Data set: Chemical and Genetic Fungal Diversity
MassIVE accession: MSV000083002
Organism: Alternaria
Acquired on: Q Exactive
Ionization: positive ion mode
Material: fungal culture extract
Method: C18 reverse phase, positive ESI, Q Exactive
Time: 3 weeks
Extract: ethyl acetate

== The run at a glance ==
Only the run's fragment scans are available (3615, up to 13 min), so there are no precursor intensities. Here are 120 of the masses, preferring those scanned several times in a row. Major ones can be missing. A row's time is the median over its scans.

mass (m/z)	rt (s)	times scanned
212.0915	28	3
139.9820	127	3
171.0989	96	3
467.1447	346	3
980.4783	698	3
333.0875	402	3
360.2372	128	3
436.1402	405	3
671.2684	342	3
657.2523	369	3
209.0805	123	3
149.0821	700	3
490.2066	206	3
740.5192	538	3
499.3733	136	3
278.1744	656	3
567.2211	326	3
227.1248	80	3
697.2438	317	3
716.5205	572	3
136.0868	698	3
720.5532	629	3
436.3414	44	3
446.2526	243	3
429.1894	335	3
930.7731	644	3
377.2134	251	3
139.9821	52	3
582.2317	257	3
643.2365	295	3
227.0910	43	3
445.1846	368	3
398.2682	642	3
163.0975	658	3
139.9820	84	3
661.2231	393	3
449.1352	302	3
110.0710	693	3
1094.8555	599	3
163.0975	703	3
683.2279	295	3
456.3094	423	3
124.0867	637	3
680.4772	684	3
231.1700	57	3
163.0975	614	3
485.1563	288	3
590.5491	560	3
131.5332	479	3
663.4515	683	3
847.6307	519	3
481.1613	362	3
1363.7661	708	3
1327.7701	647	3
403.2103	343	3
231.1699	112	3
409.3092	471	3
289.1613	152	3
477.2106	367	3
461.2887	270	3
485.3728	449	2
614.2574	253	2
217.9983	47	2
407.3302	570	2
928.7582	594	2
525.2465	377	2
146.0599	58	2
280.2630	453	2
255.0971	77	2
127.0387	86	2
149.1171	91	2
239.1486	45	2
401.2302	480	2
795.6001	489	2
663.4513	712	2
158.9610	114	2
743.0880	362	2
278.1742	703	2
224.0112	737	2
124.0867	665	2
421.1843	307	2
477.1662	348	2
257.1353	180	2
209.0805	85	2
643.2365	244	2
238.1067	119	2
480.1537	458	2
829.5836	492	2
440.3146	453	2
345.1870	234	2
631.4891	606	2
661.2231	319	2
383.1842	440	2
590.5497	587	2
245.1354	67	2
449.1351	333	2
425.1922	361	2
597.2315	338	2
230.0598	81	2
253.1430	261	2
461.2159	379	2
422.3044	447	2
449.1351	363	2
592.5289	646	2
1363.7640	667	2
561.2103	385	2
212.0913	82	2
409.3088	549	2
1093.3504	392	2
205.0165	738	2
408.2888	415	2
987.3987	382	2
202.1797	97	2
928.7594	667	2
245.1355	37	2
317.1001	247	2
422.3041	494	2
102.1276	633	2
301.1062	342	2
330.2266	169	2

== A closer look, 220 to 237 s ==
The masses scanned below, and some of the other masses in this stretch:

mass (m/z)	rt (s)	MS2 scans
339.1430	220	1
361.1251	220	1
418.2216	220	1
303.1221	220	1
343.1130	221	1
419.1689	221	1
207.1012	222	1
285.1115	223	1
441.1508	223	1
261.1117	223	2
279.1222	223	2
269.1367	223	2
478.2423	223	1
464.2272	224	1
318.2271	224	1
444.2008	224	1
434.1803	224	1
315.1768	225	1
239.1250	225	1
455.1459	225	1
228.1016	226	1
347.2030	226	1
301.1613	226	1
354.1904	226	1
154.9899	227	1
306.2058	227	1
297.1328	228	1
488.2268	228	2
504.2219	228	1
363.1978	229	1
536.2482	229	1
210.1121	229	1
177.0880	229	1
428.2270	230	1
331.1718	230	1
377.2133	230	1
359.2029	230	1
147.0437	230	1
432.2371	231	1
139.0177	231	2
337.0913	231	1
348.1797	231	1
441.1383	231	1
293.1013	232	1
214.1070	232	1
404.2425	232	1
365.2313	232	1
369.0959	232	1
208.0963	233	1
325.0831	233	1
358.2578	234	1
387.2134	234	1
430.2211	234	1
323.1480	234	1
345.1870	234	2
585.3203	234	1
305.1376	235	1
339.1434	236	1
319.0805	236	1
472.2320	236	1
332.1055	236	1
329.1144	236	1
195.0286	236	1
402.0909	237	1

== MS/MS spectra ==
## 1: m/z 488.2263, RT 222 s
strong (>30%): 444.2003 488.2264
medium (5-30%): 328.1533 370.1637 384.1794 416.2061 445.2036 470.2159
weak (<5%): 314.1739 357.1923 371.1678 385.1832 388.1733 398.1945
Ion formula probably C26H34NO8+.

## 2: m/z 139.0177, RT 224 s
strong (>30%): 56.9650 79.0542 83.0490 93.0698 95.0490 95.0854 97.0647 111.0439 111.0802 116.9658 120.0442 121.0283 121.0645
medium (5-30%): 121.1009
Not annotated.

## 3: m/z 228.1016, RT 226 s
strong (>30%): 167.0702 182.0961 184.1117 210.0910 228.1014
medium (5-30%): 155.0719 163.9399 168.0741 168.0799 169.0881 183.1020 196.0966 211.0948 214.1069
Precursor loses H2O to 210.0910, CO2 to 184.1117, CH2O2 to 182.0961, C2H4O2 to 168.0799. C14H14NO2+; most likely C14H13NO2 as [M+H]+. No structure assigned.

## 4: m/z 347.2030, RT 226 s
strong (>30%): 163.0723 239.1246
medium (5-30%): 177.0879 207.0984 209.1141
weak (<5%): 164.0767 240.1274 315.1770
Tentatively COCNc1nc(N(COC)COC)nc(N(COC)COC)n1 (C13H26N6O5, [M+H]+). Likely class: Triazines.
Structure candidates for C13H26N6O5 [M+H]+, most likely first:
COCNc1nc(N(COC)COC)nc(N(COC)COC)n1, p=0.69
something else, p=0.31

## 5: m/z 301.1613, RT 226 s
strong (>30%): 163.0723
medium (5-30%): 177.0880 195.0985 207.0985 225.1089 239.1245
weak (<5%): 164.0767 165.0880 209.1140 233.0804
C11H21N6O4+; most likely C11H20N6O4 as [M+H]+. No structure assigned.
Structure candidates, most likely first:
COCNc1nc(N(CO)COC)nc(N(CO)COC)n1 as [M+H-H2O]+, p=0.18
COCNc1nc(NC(C)=O)nc(N(COC)COC)n1 as [M+H]+, p=0.07
COCN(CO)c1nc(NCO)nc(N(COC)COC)n1 as [M+H-H2O]+, p=0.06
COCNc1nc(N(C)COC)nc(N(C=O)COC)n1 as [M+H]+, p=0.04
something else, p=0.65

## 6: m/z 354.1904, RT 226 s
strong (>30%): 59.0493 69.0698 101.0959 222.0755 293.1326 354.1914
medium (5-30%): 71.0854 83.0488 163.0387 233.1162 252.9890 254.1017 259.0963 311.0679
Ion formula probably C18H28NO6+. A better scan would help confirm this.

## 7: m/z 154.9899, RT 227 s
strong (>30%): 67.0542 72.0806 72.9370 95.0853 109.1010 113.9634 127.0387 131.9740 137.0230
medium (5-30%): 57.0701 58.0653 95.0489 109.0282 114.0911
Reads as iron adduct ion (FeC4H7N2O+).

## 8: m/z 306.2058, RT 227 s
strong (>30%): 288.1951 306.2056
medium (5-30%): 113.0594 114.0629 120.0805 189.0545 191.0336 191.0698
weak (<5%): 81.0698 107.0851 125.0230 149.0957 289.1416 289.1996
The ion is C18H28NO3+.

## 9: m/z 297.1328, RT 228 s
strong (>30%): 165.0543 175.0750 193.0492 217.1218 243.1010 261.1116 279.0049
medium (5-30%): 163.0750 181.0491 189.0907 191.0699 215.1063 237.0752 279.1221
Precursor loses H2O to 279.1221, 2 H2O to 261.1116, 3 H2O to 243.1010. Ion formula probably C15H21O6+.

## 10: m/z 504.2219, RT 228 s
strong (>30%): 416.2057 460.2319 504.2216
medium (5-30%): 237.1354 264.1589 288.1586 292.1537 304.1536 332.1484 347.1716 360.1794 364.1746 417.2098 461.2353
Ion formula probably C26H34NO9+.

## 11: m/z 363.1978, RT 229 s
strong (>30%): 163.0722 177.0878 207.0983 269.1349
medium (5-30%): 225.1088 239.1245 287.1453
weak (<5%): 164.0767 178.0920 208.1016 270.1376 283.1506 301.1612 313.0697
C13H27N6O6+; most likely C13H26N6O6 as [M+H]+. No structure assigned. Likely class: Organonitrogen compounds.
Structure candidates for C13H26N6O6 [M+H]+, most likely first:
COCN(CO)c1nc(N(CO)COC)nc(N(COC)COC)n1, p=0.46
COCN(COC)c1nc(N(CO)CO)nc(N(COC)COC)n1, p=0.23
something else, p=0.31

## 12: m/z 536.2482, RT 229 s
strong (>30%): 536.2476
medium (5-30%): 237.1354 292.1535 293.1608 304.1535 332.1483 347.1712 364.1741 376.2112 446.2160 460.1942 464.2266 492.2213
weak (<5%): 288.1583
Tentative formulas, best first: C27H38NO10+ 0.89.

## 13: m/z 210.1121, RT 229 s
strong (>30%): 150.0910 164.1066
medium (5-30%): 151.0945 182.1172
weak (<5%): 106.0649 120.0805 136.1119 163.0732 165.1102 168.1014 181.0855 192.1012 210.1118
The ion is C11H16NO3+.

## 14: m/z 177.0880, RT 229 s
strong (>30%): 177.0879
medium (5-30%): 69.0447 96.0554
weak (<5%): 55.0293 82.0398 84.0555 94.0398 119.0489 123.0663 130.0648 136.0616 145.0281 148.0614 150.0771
The ion is C7H9N6+.

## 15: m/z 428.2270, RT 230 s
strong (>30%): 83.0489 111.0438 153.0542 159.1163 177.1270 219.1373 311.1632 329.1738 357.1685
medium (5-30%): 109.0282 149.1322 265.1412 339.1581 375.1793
C21H34NO8+; most likely C21H30O8 as [M+NH4]+. No structure assigned.

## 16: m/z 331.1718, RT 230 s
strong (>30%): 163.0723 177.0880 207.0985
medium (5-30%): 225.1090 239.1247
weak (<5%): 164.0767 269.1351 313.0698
Ion formula probably C12H23N6O5+.
Structure candidates, most likely first:
COCN(COC)c1nc(NC=O)nc(N(COC)COC)n1 as [M+H]+, p=0.08
COCN(CO)c1nc(N(CO)COC)nc(N(CO)COC)n1 as [M+H-H2O]+, p=0.06
COCN(CO)c1nc(N(CO)CO)nc(N(COC)COC)n1 as [M+H-H2O]+, p=0.03
something else, p=0.83

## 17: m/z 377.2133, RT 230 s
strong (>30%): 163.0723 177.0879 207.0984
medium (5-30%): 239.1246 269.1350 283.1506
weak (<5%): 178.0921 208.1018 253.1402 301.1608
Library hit: COCN(CO)c1nc(N(COC)COC)nc(N(COC)COC)n1; C14H28N6O6; [M+H]+.

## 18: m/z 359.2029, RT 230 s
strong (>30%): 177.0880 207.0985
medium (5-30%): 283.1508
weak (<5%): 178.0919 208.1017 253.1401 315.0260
The ion is C14H27N6O5+. Likely class: Organonitrogen compounds.

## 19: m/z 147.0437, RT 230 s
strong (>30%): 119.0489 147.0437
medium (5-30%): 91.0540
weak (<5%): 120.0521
The ion is C9H7O2+.

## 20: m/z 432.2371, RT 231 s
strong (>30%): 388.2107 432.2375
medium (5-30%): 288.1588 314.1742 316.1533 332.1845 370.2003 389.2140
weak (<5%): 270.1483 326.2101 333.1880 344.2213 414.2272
Ion formula probably C24H34NO6+.

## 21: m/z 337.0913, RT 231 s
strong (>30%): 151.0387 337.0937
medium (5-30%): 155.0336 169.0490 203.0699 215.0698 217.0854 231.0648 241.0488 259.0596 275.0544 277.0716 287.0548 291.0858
The ion is C16H17O8+.

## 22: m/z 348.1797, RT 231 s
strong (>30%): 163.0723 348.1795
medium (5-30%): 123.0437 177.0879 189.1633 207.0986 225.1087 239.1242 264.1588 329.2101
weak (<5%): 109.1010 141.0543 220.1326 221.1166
Ion formula probably C19H26NO5+. A better scan would help confirm this.

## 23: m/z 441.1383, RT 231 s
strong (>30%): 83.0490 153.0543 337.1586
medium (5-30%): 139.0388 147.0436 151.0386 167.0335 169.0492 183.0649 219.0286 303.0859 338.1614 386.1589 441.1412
Low-mass fragments fit 153.0543 C8H9O3+, 139.0388 C7H7O3+, 83.0490 C5H7O+. Tentative formulas, best first: C17H27N2NaO8P+ 0.51. Top candidate: [M+Na]+ of C17H27N2O8P.

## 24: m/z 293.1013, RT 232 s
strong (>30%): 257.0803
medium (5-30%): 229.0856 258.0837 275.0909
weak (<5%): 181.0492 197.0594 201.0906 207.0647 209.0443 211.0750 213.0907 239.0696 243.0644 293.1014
C15H16O6, [M+H]+: Altenuene or an isomer (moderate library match). COc1cc(O)c2c(c1)C1=CC(O)C(O)CC1(C)OC2=O. Belongs to Benzopyrans.

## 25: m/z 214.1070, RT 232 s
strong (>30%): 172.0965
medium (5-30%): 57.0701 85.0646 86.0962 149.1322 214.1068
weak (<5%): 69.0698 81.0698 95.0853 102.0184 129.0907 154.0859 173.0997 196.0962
The ion is C10H16NO4+.

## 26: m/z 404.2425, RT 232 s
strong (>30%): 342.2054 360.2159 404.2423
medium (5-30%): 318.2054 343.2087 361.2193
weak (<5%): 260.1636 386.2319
C23H34NO5+; most likely C23H33NO5 as [M+H]+. No structure assigned.

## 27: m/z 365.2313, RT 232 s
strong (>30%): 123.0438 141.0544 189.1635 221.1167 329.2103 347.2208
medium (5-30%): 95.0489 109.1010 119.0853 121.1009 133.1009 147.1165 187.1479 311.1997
The ion is C21H33O5+.

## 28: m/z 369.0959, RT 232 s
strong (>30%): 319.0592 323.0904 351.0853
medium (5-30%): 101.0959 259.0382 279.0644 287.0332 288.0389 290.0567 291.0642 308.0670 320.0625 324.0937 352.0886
C20H17O7+; most likely C20H16O7 as [M+H]+. No structure assigned.

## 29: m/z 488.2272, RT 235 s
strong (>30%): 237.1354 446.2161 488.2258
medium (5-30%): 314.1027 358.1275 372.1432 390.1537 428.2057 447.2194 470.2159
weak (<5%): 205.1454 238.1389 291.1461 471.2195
Ion formula probably C26H34NO8+.

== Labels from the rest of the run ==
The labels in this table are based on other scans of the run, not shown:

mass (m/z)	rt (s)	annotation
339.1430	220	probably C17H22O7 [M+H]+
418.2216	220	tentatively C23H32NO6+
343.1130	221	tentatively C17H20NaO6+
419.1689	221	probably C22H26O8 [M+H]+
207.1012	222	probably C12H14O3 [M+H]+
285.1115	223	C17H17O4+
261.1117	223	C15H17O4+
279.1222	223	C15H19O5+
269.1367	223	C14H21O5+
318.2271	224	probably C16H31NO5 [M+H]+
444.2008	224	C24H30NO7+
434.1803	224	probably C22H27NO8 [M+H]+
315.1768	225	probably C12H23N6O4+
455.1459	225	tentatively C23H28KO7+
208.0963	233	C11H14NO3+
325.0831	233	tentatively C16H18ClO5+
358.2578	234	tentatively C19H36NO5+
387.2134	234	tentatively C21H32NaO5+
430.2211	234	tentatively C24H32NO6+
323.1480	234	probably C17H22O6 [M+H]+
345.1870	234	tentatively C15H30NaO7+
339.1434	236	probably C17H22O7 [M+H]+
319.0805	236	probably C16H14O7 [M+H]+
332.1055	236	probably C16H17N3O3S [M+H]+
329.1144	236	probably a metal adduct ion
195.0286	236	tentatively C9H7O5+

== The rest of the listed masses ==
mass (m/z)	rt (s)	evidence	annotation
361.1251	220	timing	probably [M+Na]+ of the molecule that gives 339.1430 (C17H22O7)
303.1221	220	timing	probably [M+H-2H2O]+ of the molecule that gives 339.1430 (C17H22O7)
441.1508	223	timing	probably [M+Na]+ of the molecule that gives 419.1689 (C22H26O8)
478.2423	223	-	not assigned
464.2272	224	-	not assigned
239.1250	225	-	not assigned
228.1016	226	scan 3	probably C14H13NO2 [M+H]+
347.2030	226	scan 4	tentatively COCNc1nc(N(COC)COC)nc(N(COC)COC)n1, C13H26N6O5 [M+H]+, usually a lab contaminant
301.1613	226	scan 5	probably C11H20N6O4 [M+H]+
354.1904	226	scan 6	tentatively C18H28NO6+
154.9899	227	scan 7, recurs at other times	probably an iron adduct ion (perhaps background, or a peak's tail)
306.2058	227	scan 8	C18H28NO3+
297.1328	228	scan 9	tentatively C15H21O6+
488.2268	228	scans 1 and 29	tentatively C26H34NO8+
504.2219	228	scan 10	tentatively C26H34NO9+
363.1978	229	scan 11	probably C13H26N6O6 [M+H]+
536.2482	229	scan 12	not assigned
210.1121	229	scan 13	C11H16NO3+
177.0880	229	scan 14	C7H9N6+
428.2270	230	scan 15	probably C21H30O8 [M+NH4]+
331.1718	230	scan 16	tentatively C12H23N6O5+
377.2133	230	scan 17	putatively COCN(CO)c1nc(N(COC)COC)nc(N(COC)COC)n1, C14H28N6O6 [M+H]+, usually a lab contaminant
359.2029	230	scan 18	C14H27N6O5+
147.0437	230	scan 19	C9H7O2+
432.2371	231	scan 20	tentatively C24H34NO6+
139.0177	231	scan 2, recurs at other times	not assigned (perhaps background, or a peak's tail)
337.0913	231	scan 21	C16H17O8+
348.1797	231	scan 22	tentatively C19H26NO5+
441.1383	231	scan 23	not assigned
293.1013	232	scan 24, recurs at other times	tentatively Altenuene or an isomer, C15H16O6 [M+H]+ (perhaps background, or a peak's tail)
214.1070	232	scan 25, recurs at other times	C10H16NO4+ (perhaps background, or a peak's tail)
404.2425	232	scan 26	probably C23H33NO5 [M+H]+
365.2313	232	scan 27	C21H33O5+
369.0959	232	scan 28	probably C20H16O7 [M+H]+
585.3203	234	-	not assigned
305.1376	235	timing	probably [M+H-H2O]+ of the molecule that gives 323.1480 (C17H22O6)
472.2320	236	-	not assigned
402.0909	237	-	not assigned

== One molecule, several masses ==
- At 220 s, 3 masses probably come from one molecule, C17H22O7: 339.1430 [M+H]+, 361.1251 [M+Na]+ and 303.1221 [M+H-2H2O]+.
- At 221 s, 2 masses probably come from one molecule, C22H26O8: 419.1689 [M+H]+ and 441.1508 [M+Na]+.
- At 234 s, 2 masses probably come from one molecule, C17H22O6: 323.1480 [M+H]+ and 305.1376 [M+H-H2O]+.